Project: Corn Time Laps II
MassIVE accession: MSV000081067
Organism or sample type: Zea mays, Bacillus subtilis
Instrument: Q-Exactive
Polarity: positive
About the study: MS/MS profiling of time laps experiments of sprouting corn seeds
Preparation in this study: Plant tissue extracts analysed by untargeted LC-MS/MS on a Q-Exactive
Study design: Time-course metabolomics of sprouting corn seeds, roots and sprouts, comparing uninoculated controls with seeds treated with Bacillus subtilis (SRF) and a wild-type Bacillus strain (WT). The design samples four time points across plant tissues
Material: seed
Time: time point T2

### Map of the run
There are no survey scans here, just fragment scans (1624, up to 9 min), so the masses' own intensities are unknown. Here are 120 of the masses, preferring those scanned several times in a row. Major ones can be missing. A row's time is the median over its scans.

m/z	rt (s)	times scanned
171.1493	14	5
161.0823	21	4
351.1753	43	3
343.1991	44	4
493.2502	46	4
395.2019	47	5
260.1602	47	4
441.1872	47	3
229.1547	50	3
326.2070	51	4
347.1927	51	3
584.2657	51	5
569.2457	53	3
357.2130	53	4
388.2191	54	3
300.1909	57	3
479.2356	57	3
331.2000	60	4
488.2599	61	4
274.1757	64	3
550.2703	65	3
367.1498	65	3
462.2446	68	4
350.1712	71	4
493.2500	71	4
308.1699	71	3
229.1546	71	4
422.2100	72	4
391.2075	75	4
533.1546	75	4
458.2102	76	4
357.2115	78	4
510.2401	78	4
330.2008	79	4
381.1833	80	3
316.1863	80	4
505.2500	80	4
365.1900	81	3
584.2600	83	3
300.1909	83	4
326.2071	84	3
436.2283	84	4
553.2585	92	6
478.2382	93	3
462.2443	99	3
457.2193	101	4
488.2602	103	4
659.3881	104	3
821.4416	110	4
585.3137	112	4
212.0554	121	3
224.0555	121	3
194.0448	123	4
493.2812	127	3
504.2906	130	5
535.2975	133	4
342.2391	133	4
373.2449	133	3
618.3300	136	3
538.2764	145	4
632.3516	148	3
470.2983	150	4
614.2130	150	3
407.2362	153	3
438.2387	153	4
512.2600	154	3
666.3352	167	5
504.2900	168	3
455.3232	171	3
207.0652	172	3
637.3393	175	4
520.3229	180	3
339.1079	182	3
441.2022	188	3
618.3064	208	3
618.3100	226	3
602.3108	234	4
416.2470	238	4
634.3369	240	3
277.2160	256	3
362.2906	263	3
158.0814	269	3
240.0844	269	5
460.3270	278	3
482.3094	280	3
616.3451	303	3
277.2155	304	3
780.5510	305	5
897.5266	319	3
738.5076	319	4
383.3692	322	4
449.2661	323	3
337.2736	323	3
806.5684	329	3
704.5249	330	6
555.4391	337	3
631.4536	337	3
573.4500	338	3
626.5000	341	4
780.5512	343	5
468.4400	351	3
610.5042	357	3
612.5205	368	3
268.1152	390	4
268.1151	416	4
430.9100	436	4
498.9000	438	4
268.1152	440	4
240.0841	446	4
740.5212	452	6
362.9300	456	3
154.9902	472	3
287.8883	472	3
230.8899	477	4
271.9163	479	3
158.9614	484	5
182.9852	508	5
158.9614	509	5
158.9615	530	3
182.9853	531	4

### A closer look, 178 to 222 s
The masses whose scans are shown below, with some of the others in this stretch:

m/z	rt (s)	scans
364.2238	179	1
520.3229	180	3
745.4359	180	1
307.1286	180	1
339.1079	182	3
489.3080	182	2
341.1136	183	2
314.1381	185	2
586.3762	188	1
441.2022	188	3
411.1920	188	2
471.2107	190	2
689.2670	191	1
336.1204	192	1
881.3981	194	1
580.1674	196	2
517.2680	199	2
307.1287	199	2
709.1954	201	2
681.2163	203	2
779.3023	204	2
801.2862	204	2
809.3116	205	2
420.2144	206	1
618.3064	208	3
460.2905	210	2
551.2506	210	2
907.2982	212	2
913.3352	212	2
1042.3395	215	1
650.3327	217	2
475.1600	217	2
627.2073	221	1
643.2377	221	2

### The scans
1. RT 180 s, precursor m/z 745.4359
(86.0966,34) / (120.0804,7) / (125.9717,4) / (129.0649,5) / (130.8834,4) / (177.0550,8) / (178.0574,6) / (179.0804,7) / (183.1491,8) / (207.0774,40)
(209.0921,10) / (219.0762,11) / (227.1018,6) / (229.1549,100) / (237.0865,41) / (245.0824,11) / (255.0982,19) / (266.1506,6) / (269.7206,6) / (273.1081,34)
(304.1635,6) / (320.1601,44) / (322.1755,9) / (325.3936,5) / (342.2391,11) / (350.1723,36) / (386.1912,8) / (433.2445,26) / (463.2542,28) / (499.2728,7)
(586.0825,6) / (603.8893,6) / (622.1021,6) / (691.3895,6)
Low-mass fragments fit 120.0804 C8H10N+, 86.0966 C5H12N+.

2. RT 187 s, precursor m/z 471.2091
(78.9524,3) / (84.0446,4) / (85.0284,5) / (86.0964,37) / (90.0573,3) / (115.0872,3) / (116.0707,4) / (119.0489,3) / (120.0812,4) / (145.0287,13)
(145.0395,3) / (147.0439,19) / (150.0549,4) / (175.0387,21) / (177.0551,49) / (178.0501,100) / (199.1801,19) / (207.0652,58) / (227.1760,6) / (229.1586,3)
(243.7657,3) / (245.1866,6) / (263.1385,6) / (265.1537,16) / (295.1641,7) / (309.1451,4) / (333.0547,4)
Tentative composition C25H31N2O7+. A better scan would help confirm this.
Peak assignments:
  m/z 85.0284 C4H5O2+
  m/z 86.0964 C5H12N+
  m/z 120.0812 C8H10N+
  m/z 145.0287 C9H5O2+
  m/z 147.0439 C9H7O2+
  m/z 150.0549 C8H8NO2+
  m/z 175.0387 C10H7O3+
  m/z 177.0551 C10H9O3+
  m/z 178.0501 C9H8NO3+
  m/z 199.1801 C11H23N2O+
  m/z 207.0652 C11H11O4+
  m/z 227.1760 C12H23N2O2+
  m/z 263.1385 C14H19N2O3+
  m/z 265.1537 C14H21N2O3+
  m/z 295.1641 C15H23N2O4+
  m/z 309.1451 C15H21N2O5+
Candidates for C25H30N2O7 [M+H]+, with the chance of each:
  COc1cc(C=CC(=O)NCCCCNC(=O)C=Cc2cc(OC)c(O)c(OC)c2)ccc1O (in silico) 10%
  none of these 90%

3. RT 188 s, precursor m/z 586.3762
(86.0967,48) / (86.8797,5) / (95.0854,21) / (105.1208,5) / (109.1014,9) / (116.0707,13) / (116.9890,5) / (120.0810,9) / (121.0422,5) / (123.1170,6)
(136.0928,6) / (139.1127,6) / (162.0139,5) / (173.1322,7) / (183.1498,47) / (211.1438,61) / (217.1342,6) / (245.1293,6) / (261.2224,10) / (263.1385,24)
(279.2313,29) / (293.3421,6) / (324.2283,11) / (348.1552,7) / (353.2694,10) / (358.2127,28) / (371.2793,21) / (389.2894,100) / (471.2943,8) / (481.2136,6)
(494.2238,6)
Low-mass fragments fit 173.1322 C13H17+, 139.1127 C9H15O+, 123.1170 C9H15+, 120.0810 C8H10N+, 116.0707 C5H10NO2+, 109.1014 C8H13+, 95.0854 C7H11+, 86.0967 C5H12N+.

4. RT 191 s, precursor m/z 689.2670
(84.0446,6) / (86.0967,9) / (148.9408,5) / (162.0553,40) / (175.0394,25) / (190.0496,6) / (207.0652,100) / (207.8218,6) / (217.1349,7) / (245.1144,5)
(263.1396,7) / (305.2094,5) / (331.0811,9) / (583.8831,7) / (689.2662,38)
Tentative composition C35H42N2NaO11+. Another ion of the same compound would help confirm this.
Peak assignments:
  m/z 84.0446 C4H6NO+
  m/z 86.0967 C5H12N+
  m/z 162.0553 C9H8NO2+
  m/z 175.0394 C10H7O3+
  m/z 190.0496 C10H8NO3+
  m/z 207.0652 C11H11O4+
  m/z 217.1349 C13H17N2O+
  m/z 689.2662 precursor

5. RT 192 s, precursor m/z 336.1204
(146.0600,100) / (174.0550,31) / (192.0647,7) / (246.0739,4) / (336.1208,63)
Likely feruloyltyramine, COc1cc(C=CC(=O)NCCc2ccc(O)cc2)ccc1O (C18H19NO4, [M+Na]+). Likely class: Phenols. Another ion of the same compound would help confirm this.
Peak assignments:
  m/z 146.0600 C9H8NO+
  m/z 174.0550 C10H8NO2+
  m/z 192.0647 C10H10NO3+ (piece *NC(=O)C=Cc1ccc(O)c(OC)c1)
  m/z 336.1208 precursor

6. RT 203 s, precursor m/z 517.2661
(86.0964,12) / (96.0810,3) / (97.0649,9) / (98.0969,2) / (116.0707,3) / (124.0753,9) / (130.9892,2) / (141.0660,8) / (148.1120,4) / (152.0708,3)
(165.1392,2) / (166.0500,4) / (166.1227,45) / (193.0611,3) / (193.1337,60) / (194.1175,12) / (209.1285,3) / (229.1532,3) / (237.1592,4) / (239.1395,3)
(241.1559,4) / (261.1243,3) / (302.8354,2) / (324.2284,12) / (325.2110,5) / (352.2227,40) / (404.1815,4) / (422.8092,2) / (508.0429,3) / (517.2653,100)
Low-mass fragments fit 148.1120 C10H14N+, 86.0964 C5H12N+.

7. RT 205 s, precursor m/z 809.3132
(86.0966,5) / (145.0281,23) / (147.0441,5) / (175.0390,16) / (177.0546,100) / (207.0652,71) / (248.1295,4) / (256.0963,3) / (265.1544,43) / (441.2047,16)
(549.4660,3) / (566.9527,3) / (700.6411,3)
Tentative composition C41H49N2O15+.
Peak assignments:
  m/z 86.0966 C5H12N+
  m/z 145.0281 C9H5O2+
  m/z 147.0441 C9H7O2+
  m/z 175.0390 C10H7O3+
  m/z 177.0546 C10H9O3+
  m/z 207.0652 C11H11O4+
  m/z 265.1544 C14H21N2O3+

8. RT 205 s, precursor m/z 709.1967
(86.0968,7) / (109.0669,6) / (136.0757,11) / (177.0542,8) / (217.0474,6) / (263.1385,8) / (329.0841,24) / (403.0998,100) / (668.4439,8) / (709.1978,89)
Likely formula C30H38O18 ([M+Na]+, ion C30H38NaO18+). Likely class: Carboxylic acids and derivatives. A better scan would help confirm this.
Peak assignments:
  m/z 177.0542 C10H9O3+
  m/z 217.0474 C10H10NaO4+
  m/z 329.0841 C12H18NaO9+
  m/z 709.1978 precursor
Candidates for C30H38O18 [M+Na]+, with the chance of each:
  COc1cc(C=CC(=O)OC2C(O)C(CO)OC2(COC(C)=O)OC2OC(COC(C)=O)C(O)C(OC(C)=O)C2OC(C)=O)ccc1O 15%
  COc1cc(C=CC(=O)OCC2OC(COC(C)=O)(OC3OC(COC(C)=O)C(OC(C)=O)C(O)C3OC(C)=O)C(O)C2O)ccc1O 14%
  none of these 71%

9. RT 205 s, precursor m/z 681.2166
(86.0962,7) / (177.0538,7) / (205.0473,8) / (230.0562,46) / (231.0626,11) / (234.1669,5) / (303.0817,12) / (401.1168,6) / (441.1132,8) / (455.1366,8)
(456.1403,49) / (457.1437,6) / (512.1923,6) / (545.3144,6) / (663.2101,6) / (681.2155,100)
Precursor loses H2O to 663.2101. Low-mass fragments fit 86.0962 C5H12N+.

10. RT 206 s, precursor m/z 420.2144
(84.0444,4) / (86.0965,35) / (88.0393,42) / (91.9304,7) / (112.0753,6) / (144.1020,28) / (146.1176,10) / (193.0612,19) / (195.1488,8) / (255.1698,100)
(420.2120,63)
Likely formula C21H29N3O6 ([M+H]+, ion C21H30N3O6+).
Peak assignments:
  m/z 84.0444 C4H6NO+
  m/z 86.0965 C5H12N+
  m/z 88.0393 C3H6NO2+
  m/z 112.0753 C6H10NO+
  m/z 144.1020 C7H14NO2+
  m/z 146.1176 C7H16NO2+
  m/z 193.0612 C9H9N2O3+
  m/z 195.1488 C11H19N2O+
  m/z 255.1698 C13H23N2O3+
  m/z 420.2120 precursor

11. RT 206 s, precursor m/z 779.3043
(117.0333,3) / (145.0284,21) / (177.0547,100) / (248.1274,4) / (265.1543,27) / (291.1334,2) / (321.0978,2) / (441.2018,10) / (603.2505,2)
Likely formula C40H46N2O14 ([M+H]+, ion C40H47N2O14+). Likely class: Cinnamic acids and derivatives.
Peak assignments:
  m/z 145.0284 C9H5O2+
  m/z 177.0547 C10H9O3+
  m/z 248.1274 C14H18NO3+
  m/z 265.1543 C14H21N2O3+
  m/z 441.2018 C24H29N2O6+

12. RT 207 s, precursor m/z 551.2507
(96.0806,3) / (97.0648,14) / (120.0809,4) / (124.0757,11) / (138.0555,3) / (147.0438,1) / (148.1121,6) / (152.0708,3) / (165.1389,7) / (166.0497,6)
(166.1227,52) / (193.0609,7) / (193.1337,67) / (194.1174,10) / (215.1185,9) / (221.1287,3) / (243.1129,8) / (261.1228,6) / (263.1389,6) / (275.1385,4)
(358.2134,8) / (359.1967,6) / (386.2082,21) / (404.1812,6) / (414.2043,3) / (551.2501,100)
Tentative composition C29H35N4O7+.
Peak assignments:
  m/z 96.0806 C6H10N+
  m/z 97.0648 C6H9O+
  m/z 120.0809 C8H10N+
  m/z 124.0757 C7H10NO+
  m/z 148.1121 C10H14N+
  m/z 152.0708 C8H10NO2+
  m/z 165.1389 C10H17N2+
  m/z 166.0497 C8H8NO3+
  m/z 166.1227 C10H16NO+
  m/z 193.0609 C9H9N2O3+
  m/z 193.1337 C11H17N2O+
  m/z 194.1174 C11H16NO2+
  m/z 215.1185 C13H15N2O+
  m/z 221.1287 C12H17N2O2+
  m/z 243.1129 C14H15N2O2+
  m/z 261.1228 C14H17N2O3+
  m/z 263.1389 C14H19N2O3+
  m/z 275.1385 C15H19N2O3+
  m/z 358.2134 C20H28N3O3+
  m/z 359.1967 C20H27N2O4+
  m/z 386.2082 C21H28N3O4+
  m/z 404.1812 C20H26N3O6+
  m/z 551.2501 precursor

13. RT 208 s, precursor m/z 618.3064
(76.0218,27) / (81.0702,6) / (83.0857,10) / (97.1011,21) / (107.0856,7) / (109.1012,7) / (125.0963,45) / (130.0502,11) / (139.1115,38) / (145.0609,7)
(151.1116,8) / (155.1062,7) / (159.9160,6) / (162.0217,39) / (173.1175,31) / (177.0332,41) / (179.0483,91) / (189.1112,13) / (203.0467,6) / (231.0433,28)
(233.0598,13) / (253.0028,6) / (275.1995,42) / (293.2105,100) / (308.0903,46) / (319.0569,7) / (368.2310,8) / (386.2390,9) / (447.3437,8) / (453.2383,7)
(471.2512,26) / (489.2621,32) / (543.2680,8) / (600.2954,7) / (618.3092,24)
Tentative composition C28H48N3O10S+.
Peak assignments:
  m/z 76.0218 C2H6NS+
  m/z 81.0702 C6H9+
  m/z 83.0857 C6H11+
  m/z 97.1011 C7H13+
  m/z 107.0856 C8H11+
  m/z 109.1012 C8H13+
  m/z 125.0963 C8H13O+
  m/z 130.0502 C5H8NO3+
  m/z 139.1115 C9H15O+
  m/z 145.0609 C5H9N2O3+
  m/z 151.1116 C10H15O+
  m/z 155.1062 C9H15O2+
  m/z 162.0217 C5H8NO3S+
  m/z 173.1175 C9H17O3+
  m/z 189.1112 C9H17O4+
  m/z 203.0467 C10H7N2O3+
  m/z 253.0028 C7H9O8S+
  m/z 275.1995 C18H27O2+
  m/z 293.2105 C18H29O3+
  m/z 386.2390 C16H36NO9+
  m/z 453.2383 C26H33N2O5+
  m/z 489.2621 C23H41N2O7S+
  m/z 600.2954 C28H46N3O9S+ (loss of H2O)
  m/z 618.3092 precursor

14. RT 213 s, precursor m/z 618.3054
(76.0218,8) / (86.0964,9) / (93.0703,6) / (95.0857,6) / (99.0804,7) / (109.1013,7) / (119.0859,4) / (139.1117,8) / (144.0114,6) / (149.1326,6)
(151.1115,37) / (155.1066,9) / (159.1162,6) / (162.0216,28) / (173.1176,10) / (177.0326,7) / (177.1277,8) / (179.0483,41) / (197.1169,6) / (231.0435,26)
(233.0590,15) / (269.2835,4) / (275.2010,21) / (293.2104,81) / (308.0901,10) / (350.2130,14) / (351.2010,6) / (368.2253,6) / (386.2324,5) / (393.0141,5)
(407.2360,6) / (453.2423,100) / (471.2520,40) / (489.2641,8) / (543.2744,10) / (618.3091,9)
Likely formula C28H47N3O10S ([M+H]+, ion C28H48N3O10S+).
Peak assignments:
  m/z 76.0218 C2H6NS+
  m/z 86.0964 C5H12N+
  m/z 93.0703 C7H9+
  m/z 95.0857 C7H11+
  m/z 99.0804 C6H11O+
  m/z 109.1013 C8H13+
  m/z 119.0859 C9H11+
  m/z 139.1117 C9H15O+
  m/z 144.0114 C5H6NO2S+
  m/z 149.1326 C11H17+
  m/z 151.1115 C10H15O+
  m/z 155.1066 C9H15O2+
  m/z 159.1162 C12H15+
  m/z 162.0216 C5H8NO3S+
  m/z 173.1176 C9H17O3+
  m/z 177.1277 C12H17O+
  m/z 197.1169 C11H17O3+
  m/z 269.2835 C18H37O+
  m/z 275.2010 C18H27O2+
  m/z 293.2104 C18H29O3+
  m/z 489.2641 C23H41N2O7S+
  m/z 543.2744 C26H43N2O8S+ (loss of C2H5NO2)
  m/z 618.3091 precursor
Candidates for C28H47N3O10S [M+H]+, with the chance of each:
  CCCCCC(O)C(C=CC(=O)CCCCCCCC(=O)O)SCC(NC(=O)CCC(N)C(=O)O)C(=O)NCC(=O)O (in silico) 11%
  none of these 89%

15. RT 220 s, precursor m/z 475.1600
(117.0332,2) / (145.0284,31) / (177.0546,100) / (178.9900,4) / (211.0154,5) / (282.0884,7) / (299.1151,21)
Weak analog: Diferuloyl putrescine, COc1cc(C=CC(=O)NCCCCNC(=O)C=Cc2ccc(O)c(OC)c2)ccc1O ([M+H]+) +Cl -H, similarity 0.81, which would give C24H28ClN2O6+.

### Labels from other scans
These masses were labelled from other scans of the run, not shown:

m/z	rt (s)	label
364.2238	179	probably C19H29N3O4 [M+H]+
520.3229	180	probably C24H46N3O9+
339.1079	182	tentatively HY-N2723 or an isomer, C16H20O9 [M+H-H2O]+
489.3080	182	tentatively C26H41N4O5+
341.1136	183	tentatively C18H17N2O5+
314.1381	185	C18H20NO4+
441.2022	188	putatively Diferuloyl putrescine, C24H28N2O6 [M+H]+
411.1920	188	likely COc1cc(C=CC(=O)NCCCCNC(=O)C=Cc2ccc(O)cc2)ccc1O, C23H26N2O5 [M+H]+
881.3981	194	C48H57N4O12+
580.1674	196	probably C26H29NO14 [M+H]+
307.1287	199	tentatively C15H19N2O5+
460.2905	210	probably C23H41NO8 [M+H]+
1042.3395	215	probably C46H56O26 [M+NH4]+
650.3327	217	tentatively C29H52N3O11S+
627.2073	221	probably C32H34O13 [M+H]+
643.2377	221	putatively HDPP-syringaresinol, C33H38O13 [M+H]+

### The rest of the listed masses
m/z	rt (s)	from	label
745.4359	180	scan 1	no label
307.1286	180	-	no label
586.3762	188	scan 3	no label
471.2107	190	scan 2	tentatively C25H31N2O7+
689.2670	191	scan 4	tentatively C35H42N2NaO11+
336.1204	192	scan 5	likely feruloyltyramine, C18H19NO4 [M+Na]+
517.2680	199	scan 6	no label
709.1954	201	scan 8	probably C30H38O18 [M+Na]+
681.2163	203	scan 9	no label
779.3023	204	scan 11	probably C40H46N2O14 [M+H]+
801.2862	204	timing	probably [M+Na]+ of the molecule that gives 779.3023 (C40H46N2O14)
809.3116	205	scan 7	tentatively C41H49N2O15+
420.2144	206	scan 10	probably C21H29N3O6 [M+H]+
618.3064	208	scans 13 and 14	probably C28H47N3O10S [M+H]+
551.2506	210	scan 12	tentatively C29H35N4O7+
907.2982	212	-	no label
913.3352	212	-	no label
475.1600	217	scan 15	no label

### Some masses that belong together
- At 204 s, 2 masses probably come from one molecule, C40H46N2O14: 779.3023 [M+H]+ and 801.2862 [M+Na]+.